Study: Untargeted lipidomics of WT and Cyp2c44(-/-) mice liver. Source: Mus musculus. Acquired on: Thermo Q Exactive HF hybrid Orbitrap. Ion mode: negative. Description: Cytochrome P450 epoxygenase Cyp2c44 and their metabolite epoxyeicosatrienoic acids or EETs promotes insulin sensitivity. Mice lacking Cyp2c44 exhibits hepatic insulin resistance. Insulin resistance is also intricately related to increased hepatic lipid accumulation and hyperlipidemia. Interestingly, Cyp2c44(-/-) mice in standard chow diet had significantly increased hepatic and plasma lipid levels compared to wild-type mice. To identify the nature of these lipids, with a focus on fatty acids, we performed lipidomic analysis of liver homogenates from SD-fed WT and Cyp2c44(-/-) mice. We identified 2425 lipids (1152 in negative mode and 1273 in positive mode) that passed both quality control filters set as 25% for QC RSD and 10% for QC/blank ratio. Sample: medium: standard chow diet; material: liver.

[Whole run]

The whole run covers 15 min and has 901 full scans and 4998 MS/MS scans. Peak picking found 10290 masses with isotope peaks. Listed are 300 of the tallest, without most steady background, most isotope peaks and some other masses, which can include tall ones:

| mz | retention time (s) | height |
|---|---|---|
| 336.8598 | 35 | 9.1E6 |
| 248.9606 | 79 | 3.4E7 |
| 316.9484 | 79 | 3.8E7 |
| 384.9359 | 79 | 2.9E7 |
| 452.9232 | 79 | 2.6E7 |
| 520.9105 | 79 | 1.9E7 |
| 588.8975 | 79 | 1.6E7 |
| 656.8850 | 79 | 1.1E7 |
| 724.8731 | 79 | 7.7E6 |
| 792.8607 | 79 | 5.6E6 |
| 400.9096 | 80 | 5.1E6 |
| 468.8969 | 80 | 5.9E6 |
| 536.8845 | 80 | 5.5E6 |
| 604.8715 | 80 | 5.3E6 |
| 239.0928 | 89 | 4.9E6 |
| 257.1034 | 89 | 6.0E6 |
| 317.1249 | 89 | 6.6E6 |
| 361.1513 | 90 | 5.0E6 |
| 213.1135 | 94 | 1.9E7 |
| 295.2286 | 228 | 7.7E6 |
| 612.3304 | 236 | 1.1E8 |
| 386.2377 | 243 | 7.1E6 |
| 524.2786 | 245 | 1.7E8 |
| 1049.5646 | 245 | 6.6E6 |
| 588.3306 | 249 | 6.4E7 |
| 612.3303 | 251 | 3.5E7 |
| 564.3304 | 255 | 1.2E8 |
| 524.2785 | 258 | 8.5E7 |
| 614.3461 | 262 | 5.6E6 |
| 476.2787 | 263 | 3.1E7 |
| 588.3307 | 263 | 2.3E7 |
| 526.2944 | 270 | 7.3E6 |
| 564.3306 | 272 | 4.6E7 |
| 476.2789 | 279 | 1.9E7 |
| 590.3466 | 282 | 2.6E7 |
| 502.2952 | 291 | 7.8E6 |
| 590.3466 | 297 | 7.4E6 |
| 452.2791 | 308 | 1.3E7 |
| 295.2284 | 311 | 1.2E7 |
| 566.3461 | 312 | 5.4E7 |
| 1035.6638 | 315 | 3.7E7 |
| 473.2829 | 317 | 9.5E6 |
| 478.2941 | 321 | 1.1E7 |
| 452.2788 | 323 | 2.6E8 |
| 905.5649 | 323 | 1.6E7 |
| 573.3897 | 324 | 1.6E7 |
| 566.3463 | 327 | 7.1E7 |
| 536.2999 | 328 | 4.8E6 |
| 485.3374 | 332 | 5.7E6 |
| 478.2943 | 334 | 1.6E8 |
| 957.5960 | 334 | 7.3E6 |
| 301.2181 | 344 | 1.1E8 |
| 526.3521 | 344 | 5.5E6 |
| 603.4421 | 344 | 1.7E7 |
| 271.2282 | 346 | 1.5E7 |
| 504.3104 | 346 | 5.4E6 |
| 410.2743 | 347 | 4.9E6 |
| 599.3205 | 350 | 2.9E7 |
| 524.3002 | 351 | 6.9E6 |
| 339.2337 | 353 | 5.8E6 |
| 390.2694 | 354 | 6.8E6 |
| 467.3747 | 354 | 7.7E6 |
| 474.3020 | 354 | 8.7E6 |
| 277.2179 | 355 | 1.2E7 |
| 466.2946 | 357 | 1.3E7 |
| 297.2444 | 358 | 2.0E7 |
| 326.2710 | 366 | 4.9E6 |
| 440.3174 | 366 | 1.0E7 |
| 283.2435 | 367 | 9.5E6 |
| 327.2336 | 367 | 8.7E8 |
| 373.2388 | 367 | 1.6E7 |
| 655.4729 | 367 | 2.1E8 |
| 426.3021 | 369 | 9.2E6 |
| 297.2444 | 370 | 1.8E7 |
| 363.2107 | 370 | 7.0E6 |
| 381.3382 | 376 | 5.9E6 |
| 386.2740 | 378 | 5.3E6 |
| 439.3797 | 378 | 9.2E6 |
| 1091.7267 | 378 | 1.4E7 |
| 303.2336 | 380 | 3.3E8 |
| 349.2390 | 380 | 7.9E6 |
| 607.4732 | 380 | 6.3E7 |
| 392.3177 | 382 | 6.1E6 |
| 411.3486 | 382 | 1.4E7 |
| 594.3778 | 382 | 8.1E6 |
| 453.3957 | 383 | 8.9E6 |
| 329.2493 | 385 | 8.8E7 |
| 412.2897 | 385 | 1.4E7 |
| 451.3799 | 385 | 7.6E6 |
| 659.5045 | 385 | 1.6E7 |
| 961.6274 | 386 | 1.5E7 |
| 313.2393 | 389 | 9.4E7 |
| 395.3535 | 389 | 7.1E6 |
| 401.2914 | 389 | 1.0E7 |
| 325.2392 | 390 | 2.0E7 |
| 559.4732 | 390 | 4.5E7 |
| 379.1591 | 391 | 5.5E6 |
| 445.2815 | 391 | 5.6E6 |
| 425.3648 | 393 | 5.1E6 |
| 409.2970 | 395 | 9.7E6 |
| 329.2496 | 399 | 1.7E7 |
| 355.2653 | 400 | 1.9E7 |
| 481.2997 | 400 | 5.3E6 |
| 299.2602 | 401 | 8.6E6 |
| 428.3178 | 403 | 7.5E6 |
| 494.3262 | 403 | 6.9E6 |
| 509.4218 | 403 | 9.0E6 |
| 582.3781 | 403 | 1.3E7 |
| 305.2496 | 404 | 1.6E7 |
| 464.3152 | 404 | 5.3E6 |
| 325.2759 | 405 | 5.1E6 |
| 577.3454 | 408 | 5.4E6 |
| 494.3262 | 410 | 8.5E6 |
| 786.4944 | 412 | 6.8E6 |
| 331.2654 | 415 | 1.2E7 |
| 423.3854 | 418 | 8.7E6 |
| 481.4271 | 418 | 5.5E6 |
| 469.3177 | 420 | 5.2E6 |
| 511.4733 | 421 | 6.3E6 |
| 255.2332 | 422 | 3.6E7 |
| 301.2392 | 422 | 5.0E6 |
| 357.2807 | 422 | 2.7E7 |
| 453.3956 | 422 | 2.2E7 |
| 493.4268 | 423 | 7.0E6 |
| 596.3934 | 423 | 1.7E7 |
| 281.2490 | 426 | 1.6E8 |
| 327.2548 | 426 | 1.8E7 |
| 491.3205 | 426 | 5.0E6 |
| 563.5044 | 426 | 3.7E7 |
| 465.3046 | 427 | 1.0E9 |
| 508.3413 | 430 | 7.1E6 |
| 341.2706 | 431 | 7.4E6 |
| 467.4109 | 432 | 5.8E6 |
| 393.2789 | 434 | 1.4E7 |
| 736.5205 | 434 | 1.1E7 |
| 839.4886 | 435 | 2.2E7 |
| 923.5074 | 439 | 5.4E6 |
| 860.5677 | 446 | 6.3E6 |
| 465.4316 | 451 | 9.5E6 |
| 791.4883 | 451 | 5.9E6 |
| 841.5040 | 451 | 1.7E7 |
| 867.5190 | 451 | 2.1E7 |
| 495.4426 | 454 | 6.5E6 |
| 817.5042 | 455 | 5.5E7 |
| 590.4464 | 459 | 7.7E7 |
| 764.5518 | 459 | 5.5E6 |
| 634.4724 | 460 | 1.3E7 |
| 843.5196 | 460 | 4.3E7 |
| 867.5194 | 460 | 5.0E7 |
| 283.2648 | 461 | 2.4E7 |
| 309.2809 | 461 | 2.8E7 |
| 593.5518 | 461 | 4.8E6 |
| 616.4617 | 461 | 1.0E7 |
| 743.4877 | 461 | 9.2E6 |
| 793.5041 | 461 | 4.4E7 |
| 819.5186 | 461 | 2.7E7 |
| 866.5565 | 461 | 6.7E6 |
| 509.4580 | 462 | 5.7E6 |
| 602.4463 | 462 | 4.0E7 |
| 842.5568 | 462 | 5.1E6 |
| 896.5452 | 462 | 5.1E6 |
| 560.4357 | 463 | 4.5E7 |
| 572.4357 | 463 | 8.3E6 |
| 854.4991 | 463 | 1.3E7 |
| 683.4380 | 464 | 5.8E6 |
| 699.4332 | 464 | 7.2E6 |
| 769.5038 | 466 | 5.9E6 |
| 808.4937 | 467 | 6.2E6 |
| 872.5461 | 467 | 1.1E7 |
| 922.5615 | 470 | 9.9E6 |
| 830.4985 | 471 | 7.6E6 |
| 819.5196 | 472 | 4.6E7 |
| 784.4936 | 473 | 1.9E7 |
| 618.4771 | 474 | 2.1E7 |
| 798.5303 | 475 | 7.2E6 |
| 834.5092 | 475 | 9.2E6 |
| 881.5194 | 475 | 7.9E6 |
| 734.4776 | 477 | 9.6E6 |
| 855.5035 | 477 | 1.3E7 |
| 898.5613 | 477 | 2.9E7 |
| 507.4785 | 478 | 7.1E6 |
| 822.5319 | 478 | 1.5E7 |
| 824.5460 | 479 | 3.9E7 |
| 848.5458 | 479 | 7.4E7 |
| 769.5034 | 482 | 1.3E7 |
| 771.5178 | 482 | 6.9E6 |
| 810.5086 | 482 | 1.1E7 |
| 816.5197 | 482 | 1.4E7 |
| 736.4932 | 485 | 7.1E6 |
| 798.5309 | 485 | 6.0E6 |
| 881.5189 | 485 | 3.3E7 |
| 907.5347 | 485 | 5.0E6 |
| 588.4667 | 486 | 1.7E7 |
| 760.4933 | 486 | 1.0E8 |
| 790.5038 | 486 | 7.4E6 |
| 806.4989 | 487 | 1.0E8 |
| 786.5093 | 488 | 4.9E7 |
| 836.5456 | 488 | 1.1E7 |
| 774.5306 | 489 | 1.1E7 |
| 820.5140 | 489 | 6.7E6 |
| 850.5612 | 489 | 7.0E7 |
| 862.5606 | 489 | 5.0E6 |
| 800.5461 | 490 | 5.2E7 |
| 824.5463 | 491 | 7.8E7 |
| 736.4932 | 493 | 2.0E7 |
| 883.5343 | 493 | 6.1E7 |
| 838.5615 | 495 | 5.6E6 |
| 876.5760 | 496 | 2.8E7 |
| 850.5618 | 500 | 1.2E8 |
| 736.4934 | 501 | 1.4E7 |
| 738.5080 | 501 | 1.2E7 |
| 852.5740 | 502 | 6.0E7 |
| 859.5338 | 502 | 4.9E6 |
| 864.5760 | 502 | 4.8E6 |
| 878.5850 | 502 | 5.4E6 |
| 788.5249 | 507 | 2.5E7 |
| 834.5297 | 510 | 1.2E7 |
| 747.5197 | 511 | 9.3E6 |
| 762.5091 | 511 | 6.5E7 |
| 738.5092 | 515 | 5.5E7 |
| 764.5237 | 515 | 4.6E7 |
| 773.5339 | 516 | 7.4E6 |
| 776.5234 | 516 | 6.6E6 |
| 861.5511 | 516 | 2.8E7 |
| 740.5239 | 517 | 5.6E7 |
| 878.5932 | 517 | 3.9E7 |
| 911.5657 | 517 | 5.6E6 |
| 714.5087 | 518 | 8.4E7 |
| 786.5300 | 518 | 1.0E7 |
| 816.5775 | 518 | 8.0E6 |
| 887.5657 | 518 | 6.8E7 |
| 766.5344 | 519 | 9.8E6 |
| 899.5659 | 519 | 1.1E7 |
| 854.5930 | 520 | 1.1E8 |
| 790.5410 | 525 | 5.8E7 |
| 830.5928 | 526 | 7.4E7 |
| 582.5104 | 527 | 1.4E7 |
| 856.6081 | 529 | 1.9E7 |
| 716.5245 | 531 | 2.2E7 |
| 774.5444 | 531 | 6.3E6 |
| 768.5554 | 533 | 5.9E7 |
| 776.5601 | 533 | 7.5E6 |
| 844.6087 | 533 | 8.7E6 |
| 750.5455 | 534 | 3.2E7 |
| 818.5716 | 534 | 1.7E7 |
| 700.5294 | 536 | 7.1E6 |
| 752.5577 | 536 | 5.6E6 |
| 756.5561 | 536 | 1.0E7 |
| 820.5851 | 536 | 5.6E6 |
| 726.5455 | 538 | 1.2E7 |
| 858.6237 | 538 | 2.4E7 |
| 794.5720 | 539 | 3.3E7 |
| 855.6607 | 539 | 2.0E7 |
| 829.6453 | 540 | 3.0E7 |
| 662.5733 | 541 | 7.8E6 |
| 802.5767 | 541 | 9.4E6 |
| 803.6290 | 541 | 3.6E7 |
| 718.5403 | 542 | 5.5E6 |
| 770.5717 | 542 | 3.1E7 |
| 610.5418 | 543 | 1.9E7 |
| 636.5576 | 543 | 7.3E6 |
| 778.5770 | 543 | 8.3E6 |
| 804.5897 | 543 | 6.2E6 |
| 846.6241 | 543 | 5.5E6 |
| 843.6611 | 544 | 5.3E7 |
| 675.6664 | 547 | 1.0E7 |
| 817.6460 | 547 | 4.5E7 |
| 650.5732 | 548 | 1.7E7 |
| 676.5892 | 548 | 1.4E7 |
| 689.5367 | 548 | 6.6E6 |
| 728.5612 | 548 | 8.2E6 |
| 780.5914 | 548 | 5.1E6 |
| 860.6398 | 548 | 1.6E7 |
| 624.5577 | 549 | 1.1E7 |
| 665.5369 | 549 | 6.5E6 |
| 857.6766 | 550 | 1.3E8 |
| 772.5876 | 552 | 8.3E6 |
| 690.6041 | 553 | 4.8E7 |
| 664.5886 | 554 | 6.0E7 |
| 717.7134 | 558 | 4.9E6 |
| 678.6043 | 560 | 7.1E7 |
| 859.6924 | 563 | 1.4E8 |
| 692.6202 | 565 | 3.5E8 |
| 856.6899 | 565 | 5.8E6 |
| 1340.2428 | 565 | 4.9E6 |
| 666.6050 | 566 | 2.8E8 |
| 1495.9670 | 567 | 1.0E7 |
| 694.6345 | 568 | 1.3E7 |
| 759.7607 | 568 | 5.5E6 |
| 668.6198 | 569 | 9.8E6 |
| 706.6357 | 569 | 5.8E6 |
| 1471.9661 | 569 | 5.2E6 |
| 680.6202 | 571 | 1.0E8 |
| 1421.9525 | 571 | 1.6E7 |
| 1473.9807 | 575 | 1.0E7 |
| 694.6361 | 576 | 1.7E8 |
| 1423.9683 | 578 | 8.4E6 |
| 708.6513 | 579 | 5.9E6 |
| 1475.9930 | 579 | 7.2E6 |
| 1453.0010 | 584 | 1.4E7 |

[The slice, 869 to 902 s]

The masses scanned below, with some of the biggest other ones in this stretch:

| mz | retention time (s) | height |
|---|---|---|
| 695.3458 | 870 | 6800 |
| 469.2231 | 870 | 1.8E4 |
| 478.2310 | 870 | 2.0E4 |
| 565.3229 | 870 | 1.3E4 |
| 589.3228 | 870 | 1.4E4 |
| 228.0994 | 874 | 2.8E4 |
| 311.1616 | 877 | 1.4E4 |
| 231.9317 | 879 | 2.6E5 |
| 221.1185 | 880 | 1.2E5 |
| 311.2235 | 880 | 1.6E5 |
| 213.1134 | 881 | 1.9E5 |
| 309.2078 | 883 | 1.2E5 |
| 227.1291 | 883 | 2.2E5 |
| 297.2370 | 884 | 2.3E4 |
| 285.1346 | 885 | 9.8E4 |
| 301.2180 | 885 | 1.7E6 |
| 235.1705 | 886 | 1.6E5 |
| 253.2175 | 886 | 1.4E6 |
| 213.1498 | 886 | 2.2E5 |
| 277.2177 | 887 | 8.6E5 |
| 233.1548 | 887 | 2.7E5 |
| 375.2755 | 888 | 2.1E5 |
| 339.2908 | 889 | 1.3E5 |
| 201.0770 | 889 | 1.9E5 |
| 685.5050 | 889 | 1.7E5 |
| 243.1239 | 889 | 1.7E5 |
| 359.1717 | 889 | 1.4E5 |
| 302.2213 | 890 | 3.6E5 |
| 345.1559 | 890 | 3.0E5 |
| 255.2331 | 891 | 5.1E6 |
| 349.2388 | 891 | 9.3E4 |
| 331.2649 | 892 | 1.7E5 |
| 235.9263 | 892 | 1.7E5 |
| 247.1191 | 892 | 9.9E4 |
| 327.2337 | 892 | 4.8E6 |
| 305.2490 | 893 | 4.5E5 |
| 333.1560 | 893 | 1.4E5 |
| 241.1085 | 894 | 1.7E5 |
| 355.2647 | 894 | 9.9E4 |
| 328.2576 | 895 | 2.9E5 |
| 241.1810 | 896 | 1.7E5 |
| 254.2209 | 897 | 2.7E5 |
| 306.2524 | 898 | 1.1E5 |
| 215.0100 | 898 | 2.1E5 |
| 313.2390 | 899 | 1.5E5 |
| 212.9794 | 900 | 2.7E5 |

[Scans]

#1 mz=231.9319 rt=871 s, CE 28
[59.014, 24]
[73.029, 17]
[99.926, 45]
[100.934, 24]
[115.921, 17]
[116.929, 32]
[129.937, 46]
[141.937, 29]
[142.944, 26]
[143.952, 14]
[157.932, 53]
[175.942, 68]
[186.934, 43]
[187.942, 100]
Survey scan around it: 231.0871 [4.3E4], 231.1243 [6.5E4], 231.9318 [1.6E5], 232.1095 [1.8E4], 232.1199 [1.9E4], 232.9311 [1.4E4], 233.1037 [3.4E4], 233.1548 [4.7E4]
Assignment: Likely inorganic or metal-containing ion.

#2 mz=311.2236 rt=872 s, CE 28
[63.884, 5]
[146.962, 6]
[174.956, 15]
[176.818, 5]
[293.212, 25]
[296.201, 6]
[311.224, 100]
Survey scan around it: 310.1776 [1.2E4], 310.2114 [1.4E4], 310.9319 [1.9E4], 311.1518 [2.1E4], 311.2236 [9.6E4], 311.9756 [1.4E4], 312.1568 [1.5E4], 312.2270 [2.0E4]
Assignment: Ion formula probably C18H31O4-. The spectrum may be mixed.

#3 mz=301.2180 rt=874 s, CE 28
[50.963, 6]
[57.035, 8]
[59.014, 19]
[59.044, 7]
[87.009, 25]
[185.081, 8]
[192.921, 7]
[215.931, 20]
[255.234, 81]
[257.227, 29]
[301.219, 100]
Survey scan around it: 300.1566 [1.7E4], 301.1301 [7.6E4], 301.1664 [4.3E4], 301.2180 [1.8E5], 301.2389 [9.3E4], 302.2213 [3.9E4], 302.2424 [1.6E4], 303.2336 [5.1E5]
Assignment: The ion is C20H29O2-. The spectrum may be mixed.

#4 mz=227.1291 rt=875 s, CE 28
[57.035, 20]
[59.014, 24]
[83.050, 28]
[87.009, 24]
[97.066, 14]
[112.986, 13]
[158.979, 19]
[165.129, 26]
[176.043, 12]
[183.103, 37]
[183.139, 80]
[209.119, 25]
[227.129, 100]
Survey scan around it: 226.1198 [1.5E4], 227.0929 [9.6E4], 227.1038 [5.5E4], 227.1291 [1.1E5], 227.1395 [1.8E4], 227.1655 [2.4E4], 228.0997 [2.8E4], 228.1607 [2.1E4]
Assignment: Likely formula C12H20O4 ([M-H]-, ion C12H19O4-). The spectrum may be mixed.
Annotated peaks:
  57.035 C3H5O-
  59.014 C2H3O2-
  83.050 C5H7O-
  87.009 C3H3O3-
  97.066 C6H9O-
  165.129 C11H17O-
  183.103 C10H15O3-
  183.139 C11H19O2-
  209.119 C12H17O3-
  227.129 C12H19O4- (precursor)

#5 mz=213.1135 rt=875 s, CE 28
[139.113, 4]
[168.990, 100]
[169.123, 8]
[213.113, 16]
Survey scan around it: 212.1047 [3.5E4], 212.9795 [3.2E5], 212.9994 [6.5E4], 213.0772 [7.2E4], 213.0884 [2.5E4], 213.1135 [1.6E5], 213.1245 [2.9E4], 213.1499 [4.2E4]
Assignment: Ion formula probably C11H17O4-. Another ion of the same compound would help confirm this. Some main peaks are unassigned, so the spectrum may be mixed. The spectrum may be mixed.

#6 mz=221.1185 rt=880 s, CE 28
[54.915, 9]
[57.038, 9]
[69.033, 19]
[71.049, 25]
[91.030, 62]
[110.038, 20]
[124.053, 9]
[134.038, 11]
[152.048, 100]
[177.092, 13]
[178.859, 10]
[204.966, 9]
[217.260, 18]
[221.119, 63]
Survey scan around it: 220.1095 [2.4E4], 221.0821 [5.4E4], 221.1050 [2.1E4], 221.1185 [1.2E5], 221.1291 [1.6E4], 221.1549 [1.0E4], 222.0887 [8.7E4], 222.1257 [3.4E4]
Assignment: Ion formula probably C13H17O3-. The call may need more than this one scan. The spectrum may be mixed.
Annotated peaks:
  71.049 C4H7O-
  110.038 C6H6O2-•
  134.038 C8H6O2-•
  152.048 C8H8O3-•
  177.092 C11H13O2-
  221.119 C13H17O3- (precursor)

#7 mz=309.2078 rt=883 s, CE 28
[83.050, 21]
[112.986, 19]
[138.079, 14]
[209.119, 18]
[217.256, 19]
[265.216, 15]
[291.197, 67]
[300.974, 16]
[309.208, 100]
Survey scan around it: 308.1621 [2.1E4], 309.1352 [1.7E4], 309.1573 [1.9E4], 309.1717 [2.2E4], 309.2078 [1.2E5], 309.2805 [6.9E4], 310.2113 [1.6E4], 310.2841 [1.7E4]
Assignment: Likely formula C18H30O4 ([M-H]-, ion C18H29O4-). The spectrum may be mixed.
Annotated peaks:
  83.050 C5H7O-
  209.119 C12H17O3-
  291.197 C18H27O3-
  309.208 C18H29O4- (precursor)

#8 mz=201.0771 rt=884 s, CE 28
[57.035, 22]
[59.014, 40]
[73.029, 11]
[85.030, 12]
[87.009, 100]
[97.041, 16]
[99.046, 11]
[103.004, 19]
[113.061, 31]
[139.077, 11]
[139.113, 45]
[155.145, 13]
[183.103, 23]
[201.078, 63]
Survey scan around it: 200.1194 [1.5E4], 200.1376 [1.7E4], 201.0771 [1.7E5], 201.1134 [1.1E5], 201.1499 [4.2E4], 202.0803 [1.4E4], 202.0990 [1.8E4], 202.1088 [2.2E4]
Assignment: Ion formula probably C9H13O5-. The spectrum may be mixed.
Annotated peaks:
  57.035 C3H5O-
  59.014 C2H3O2-
  73.029 C3H5O2-
  85.030 C4H5O2-
  87.009 C3H3O3-
  99.046 C5H7O2-
  103.004 C3H3O4-
  113.061 C6H9O2-
  139.077 C8H11O2-
  201.078 C9H13O5- (precursor)

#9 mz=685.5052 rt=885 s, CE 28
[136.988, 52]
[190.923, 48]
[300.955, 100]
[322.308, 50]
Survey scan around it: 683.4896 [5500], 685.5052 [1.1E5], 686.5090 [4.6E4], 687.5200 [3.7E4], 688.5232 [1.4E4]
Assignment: Likely inorganic or metal-containing ion.

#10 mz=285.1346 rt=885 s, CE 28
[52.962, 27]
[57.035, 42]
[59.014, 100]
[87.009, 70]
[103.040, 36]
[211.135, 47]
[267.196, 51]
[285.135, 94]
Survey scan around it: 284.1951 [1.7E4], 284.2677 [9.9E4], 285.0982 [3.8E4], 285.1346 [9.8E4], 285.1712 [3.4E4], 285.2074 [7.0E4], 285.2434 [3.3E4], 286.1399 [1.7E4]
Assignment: Ion formula probably C14H21O6-. The spectrum may be mixed.
Annotated peaks:
  57.035 C3H5O-
  59.014 C2H3O2-
  87.009 C3H3O3-
  103.040 C4H7O3-
  211.135 C12H19O3-
  285.135 C14H21O6- (precursor)

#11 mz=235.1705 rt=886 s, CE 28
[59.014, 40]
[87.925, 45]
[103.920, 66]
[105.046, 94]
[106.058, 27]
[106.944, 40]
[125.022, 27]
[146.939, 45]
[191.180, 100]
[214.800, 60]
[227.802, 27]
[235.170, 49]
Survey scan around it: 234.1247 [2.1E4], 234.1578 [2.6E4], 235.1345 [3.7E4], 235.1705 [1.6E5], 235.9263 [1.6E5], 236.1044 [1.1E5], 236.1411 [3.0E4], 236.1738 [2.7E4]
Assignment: Ion formula probably C15H23O2-. Some main peaks are unassigned, so the spectrum may be mixed.

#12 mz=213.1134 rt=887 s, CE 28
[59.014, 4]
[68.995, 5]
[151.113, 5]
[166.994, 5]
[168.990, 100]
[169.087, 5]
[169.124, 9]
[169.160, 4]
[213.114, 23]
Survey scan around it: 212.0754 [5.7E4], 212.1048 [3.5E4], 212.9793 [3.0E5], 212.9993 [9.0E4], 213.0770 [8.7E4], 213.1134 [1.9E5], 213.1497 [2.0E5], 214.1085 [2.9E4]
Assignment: The ion is C11H17O4-. Some main peaks are unassigned, so the spectrum may be mixed. The spectrum may be mixed.

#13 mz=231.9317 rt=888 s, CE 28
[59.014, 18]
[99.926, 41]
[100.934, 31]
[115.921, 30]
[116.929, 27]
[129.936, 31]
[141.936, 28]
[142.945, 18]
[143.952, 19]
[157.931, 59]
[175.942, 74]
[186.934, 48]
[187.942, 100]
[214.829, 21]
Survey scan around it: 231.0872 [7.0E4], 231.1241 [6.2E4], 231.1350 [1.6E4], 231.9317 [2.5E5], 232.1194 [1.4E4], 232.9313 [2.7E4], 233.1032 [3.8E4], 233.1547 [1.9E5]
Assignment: Likely inorganic or metal-containing ion.

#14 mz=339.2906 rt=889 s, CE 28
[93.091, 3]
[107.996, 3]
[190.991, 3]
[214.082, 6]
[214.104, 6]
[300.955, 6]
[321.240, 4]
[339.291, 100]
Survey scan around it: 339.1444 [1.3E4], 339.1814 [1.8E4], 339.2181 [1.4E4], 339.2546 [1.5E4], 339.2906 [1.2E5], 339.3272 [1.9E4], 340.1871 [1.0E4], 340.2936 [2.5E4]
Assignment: Ion formula probably C21H39O3-. This scan alone may not settle the call.

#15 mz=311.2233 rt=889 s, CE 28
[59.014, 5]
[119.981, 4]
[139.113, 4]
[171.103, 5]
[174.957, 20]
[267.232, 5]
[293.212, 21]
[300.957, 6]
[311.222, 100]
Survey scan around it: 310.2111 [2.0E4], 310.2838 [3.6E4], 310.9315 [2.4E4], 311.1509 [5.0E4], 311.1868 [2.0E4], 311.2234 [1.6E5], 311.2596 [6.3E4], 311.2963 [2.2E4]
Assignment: A weak lead: FA 18:2;O2, C18H32O4, [M-H]-. The spectrum may be mixed.
Annotated peaks:
  59.014 C2H3O2-
  139.113 C9H15O-
  171.103 C9H15O3-
  293.212 C18H29O3-
  311.222 C18H31O4- (precursor)

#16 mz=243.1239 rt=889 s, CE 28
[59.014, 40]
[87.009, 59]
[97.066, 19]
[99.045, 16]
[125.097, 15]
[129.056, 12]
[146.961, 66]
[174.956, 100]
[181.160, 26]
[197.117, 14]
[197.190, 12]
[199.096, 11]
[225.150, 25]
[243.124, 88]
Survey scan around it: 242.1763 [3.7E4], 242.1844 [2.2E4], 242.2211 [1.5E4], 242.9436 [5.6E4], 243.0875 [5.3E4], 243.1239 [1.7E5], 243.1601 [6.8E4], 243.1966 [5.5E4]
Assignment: Ion formula probably C12H19O5-. The spectrum may be mixed.

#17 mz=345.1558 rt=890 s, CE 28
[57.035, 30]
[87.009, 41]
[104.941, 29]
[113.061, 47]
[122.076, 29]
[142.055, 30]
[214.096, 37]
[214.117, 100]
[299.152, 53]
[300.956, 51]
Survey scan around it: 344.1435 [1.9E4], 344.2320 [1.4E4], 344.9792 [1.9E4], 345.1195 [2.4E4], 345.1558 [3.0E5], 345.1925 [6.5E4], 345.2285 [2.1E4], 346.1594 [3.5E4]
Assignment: Ion formula probably C16H25O8-. This scan alone may not settle the call. Some main peaks are unassigned, so the spectrum may be mixed.

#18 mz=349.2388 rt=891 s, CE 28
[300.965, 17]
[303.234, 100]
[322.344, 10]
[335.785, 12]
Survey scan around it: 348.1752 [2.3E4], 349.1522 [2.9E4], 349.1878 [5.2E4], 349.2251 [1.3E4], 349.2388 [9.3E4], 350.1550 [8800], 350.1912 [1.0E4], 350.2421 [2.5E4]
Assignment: The ion is C21H33O4-.
Annotated peaks:
  303.234 C20H31O2-

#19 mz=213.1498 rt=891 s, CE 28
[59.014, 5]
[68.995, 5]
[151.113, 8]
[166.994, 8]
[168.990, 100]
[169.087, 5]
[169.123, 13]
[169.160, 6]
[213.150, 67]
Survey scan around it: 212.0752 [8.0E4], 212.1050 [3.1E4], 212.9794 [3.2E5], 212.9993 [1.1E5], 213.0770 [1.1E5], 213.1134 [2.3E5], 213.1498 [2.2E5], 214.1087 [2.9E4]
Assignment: The ion is C12H21O3-. The spectrum may be mixed.

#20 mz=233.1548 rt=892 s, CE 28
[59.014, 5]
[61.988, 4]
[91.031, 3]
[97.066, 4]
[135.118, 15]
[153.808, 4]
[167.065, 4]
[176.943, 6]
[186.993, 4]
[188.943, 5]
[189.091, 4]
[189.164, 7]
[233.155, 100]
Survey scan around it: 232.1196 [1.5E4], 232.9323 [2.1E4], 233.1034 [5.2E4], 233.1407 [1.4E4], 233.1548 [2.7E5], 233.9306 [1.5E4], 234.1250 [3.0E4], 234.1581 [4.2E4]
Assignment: The ion is C15H21O2-.

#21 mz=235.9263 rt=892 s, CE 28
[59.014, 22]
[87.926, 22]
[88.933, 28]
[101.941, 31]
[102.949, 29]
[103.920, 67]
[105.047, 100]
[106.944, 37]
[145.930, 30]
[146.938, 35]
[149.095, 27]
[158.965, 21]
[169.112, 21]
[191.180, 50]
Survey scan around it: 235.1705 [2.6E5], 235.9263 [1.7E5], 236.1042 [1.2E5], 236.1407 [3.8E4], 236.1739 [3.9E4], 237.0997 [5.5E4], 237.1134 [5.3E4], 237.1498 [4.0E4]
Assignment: Likely inorganic or metal-containing ion. The spectrum may be mixed.

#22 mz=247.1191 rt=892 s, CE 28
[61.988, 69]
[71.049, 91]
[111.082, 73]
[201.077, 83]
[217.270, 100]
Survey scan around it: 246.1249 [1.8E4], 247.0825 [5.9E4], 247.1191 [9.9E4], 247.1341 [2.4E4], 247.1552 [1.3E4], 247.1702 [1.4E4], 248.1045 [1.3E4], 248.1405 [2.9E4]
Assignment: Ion formula probably C11H19O6-. The spectrum may be mixed.
Annotated peaks:
  71.049 C4H7O-
  111.082 C7H11O-
  201.077 C9H13O5-

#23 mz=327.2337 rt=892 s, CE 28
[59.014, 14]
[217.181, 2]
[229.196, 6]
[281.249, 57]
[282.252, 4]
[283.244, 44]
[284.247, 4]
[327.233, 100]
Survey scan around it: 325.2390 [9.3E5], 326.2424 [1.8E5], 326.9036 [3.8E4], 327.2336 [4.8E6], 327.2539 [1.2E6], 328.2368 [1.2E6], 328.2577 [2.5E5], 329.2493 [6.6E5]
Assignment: The ion is C22H31O2-. Class: Fatty Acyls.
Annotated peaks:
  59.014 C2H3O2-
  229.196 C17H25-
  283.244 C21H31-
  327.233 C22H31O2- (precursor)

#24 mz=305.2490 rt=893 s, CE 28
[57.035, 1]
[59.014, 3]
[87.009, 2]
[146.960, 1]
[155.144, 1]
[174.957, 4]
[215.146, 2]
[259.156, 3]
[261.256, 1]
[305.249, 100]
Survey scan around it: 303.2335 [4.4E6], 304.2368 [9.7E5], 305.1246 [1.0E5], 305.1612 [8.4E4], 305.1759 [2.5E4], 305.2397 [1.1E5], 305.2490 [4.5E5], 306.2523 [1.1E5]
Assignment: The ion is C20H33O2-.

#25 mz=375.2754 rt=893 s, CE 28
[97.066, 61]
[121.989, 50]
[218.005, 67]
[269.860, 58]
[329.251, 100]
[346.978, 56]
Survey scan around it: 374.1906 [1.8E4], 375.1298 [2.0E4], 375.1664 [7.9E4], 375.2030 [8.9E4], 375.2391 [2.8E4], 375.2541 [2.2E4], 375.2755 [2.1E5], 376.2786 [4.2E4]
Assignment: Ion formula probably C20H39O6-. Some main peaks are unassigned, so the spectrum may be mixed. The spectrum may be mixed.

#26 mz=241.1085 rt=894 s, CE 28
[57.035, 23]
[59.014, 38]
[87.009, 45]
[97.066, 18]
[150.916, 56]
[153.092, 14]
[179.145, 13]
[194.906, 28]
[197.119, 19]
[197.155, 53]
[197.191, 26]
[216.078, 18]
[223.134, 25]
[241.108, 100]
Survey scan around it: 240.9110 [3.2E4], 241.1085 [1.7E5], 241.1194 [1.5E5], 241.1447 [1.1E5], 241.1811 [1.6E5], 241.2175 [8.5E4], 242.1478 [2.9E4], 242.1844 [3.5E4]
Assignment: Ion formula probably C12H17O5-. The spectrum may be mixed.

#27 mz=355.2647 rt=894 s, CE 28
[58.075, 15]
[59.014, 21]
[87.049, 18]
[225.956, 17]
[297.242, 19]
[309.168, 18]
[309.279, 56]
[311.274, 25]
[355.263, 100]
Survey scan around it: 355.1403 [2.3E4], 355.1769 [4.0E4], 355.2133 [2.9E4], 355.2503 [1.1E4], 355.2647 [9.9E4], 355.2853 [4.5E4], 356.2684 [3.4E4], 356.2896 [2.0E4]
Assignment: Ion formula probably C24H35O2-. This scan alone may not settle the call. The spectrum may be mixed.

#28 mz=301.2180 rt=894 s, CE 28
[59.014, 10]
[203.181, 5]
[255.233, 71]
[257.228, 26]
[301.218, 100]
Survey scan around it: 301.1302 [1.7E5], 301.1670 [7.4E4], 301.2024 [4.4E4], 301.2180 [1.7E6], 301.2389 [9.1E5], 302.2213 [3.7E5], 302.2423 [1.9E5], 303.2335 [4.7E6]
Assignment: The ion is C20H29O2-.

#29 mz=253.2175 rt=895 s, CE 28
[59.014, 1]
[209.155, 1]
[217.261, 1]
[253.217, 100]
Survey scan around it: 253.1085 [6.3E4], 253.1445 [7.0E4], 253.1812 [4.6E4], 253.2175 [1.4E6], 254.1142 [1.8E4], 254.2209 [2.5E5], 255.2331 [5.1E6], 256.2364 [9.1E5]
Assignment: The ion is C16H29O2-.
Annotated peaks:
  59.014 C2H3O2-
  209.155 C13H21O2-
  253.217 C16H29O2- (precursor)

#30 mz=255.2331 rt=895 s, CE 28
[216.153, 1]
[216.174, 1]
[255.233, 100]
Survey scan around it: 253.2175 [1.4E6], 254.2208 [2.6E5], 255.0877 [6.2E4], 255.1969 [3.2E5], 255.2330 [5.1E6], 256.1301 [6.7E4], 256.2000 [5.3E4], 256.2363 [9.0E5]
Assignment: The ion is C16H31O2-. This scan alone may not settle the call.

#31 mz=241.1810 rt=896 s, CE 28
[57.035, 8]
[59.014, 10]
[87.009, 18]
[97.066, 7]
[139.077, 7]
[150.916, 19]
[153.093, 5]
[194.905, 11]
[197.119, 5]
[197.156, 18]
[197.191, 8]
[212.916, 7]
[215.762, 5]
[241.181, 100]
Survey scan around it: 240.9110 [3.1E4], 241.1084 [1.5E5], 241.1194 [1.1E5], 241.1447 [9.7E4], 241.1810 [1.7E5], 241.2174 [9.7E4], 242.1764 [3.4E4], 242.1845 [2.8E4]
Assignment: Ion formula probably C14H25O3-. The spectrum may be mixed.
Annotated peaks:
  57.035 C3H5O-
  59.014 C2H3O2-
  87.009 C3H3O3-
  97.066 C6H9O-
  139.077 C8H11O2-
  153.093 C9H13O2-
  197.119 C11H17O3-
  197.156 C12H21O2-
  197.191 C13H25O-
  241.181 C14H25O3- (precursor)

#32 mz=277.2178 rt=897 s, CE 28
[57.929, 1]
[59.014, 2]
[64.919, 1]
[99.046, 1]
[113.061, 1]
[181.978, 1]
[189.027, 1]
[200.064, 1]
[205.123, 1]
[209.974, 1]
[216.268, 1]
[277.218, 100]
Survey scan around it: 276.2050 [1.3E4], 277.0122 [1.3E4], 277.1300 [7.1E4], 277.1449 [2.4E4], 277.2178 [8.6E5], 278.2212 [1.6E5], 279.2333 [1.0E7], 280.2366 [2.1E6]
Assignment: Likely formula C18H30O2 ([M-H]-, ion C18H29O2-).

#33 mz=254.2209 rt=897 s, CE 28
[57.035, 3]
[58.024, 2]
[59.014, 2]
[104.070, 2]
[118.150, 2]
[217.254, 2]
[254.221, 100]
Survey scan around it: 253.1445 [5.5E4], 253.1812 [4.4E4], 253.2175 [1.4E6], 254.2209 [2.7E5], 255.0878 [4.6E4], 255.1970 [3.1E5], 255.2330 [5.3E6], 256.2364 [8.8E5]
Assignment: Ion formula probably C16H29O2-. What was isolated is the M+1 isotope of that ion.

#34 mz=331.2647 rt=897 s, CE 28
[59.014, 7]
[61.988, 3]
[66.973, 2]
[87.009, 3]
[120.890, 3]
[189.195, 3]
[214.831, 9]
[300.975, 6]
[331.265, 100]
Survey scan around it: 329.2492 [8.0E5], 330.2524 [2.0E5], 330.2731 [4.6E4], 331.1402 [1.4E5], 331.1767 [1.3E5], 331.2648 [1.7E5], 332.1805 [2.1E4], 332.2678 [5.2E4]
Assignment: Ion formula probably C22H35O2-. This scan alone may not settle the call. The spectrum may be mixed.

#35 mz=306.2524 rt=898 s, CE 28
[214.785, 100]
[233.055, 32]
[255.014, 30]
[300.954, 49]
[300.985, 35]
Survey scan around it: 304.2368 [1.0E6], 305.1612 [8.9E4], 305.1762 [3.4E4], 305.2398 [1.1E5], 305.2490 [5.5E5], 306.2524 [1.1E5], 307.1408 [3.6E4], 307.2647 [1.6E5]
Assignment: The ion is C20H33O2-. What was isolated is the M+1 isotope of that ion.

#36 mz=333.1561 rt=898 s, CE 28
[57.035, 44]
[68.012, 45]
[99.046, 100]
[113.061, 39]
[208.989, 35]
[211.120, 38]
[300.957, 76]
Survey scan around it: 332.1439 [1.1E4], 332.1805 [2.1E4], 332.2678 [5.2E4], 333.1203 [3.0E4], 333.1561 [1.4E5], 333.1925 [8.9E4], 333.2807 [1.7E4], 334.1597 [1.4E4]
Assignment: Ion formula probably C15H25O8-. The spectrum may be mixed.
Annotated peaks:
  57.035 C3H5O-
  99.046 C5H7O2-
  113.061 C6H9O2-
  211.120 C8H19O6-

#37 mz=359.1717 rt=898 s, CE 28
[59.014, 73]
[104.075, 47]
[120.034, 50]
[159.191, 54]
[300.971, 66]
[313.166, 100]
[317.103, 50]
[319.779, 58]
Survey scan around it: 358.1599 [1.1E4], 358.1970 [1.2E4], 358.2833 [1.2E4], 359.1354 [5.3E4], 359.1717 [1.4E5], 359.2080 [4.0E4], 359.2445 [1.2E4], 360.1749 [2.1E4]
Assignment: Ion formula probably C17H27O8-. Some main peaks are unassigned, so the spectrum may be mixed.

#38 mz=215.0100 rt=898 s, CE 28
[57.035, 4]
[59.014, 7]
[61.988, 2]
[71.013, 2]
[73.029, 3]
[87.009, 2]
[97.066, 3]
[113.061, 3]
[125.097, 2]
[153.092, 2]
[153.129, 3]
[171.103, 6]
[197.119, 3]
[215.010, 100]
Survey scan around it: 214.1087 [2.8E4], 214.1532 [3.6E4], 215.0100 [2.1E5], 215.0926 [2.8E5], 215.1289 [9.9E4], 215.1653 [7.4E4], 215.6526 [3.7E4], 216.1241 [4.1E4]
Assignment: Low-mass fragments fit 87.009 C3H3O3-, 59.014 C2H3O2-, 57.035 C3H5O-. The spectrum may be mixed.

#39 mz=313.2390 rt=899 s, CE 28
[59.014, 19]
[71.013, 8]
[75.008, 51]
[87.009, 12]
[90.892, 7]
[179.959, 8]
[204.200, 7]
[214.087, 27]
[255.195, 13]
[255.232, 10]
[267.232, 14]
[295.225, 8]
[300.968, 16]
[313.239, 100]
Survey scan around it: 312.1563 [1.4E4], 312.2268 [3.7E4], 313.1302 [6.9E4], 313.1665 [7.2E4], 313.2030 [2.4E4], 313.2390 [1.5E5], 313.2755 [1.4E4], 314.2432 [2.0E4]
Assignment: The ion is C18H33O4-. The spectrum may be mixed.

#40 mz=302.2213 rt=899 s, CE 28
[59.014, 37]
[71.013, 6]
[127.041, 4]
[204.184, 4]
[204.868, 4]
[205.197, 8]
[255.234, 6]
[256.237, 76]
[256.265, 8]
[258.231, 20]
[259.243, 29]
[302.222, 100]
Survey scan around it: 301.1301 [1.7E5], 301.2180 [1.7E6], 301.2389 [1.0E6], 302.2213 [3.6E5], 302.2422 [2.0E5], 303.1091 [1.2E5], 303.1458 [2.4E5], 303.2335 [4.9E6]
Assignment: The ion is C20H29O2-. What was isolated is the M+1 isotope of that ion.

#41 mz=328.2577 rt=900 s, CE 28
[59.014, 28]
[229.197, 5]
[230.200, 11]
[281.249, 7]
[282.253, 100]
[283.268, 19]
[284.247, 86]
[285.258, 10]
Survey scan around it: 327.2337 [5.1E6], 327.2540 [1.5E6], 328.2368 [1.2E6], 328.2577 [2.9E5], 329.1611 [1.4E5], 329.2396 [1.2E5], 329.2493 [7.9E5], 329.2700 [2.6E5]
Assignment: The ion is C19H35O4-. What was isolated is the M+1 isotope of that ion. The spectrum may be mixed.

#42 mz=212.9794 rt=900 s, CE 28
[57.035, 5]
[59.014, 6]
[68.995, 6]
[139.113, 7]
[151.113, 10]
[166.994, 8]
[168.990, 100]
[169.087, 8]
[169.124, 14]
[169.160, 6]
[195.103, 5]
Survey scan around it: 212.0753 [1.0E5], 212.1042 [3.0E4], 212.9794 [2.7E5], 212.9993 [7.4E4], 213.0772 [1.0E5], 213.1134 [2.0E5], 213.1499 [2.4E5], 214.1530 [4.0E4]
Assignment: [M-H]- of C4HF7O2; best candidate, uncertain: PFBA, O=C(O)C(F)(F)C(F)(F)C(F)(F)F. Class: Alkyl halides. The spectrum may be mixed.
Chance of each structure for C4HF7O2 [M-H]-:
  PFBA, O=C(O)C(F)(F)C(F)(F)C(F)(F)F (0.56)
  something else (0.44)
Annotated peaks:
  68.995 CF3-
  168.990 C3F7-

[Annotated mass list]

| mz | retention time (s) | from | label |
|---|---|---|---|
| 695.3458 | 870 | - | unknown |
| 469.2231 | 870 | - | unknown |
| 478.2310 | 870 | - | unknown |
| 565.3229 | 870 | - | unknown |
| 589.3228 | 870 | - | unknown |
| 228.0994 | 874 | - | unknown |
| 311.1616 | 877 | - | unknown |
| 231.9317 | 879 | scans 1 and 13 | probably an inorganic or metal-containing ion |
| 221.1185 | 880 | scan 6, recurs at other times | tentatively C13H17O3- (the spectrum may be mixed) (perhaps background, or a peak's tail) |
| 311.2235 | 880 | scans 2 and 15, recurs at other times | tentatively FA 18:2;O2, C18H32O4 [M-H]- (the spectrum may be mixed) (perhaps background, or a peak's tail) |
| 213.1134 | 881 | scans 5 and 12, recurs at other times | tentatively C11H17O4- (the spectrum may be mixed) (perhaps background, or a peak's tail) |
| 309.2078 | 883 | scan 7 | probably C18H30O4 [M-H]- (the spectrum may be mixed) |
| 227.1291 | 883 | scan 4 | probably C12H20O4 [M-H]- (the spectrum may be mixed) |
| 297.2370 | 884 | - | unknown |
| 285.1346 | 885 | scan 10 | tentatively C14H21O6- (the spectrum may be mixed) |
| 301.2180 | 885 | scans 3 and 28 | probably C20H29O2- (the spectrum may be mixed) |
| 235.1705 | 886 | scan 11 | tentatively C15H23O2- (the spectrum may be mixed) |
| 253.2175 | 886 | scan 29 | C16H29O2- |
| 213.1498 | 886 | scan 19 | probably C12H21O3- (the spectrum may be mixed) |
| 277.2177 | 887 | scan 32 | probably C18H30O2 [M-H]- |
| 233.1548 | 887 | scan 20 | probably C15H21O2- |
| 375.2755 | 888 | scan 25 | tentatively C20H39O6- (the spectrum may be mixed) |
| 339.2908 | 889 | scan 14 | tentatively C21H39O3- |
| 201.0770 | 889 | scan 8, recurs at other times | tentatively C9H13O5- (the spectrum may be mixed) (perhaps background, or a peak's tail) |
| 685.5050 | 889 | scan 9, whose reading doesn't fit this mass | unknown |
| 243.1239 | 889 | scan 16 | tentatively C12H19O5- (the spectrum may be mixed) |
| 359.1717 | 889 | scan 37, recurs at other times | tentatively C17H27O8- (the spectrum may be mixed) (perhaps background, or a peak's tail) |
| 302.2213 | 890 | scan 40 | perhaps an isotope peak of C20H29O2- |
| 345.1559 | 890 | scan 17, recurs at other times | tentatively C16H25O8- (the spectrum may be mixed) (perhaps background, or a peak's tail) |
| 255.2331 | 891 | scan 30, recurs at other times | probably C16H31O2- (perhaps background, or a peak's tail) |
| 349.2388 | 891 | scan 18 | C21H33O4- |
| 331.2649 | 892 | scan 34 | tentatively C22H35O2- (the spectrum may be mixed) |
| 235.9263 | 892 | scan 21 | probably an inorganic or metal-containing ion |
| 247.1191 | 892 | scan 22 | tentatively C11H19O6- (the spectrum may be mixed) |
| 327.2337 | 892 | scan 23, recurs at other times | C22H31O2- (perhaps background, or a peak's tail) |
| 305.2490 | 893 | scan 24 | probably C20H33O2- |
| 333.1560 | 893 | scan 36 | tentatively C15H25O8- (the spectrum may be mixed) |
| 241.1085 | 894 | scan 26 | tentatively C12H17O5- (the spectrum may be mixed) |
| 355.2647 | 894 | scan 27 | tentatively C24H35O2- (the spectrum may be mixed) |
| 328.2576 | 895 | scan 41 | perhaps an isotope peak of C19H35O4- |
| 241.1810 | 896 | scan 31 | tentatively C14H25O3- (the spectrum may be mixed) |
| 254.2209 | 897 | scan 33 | perhaps an isotope peak of C16H29O2- |
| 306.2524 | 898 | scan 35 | perhaps an isotope peak of C20H33O2- |
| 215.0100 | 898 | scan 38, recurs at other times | unknown (perhaps background, or a peak's tail) |
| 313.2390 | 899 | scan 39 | probably C18H33O4- (the spectrum may be mixed) |
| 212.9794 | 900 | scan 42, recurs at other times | tentatively PFBA, C4HF7O2 [M-H]- (the spectrum may be mixed), usually a lab contaminant (perhaps background, or a peak's tail) |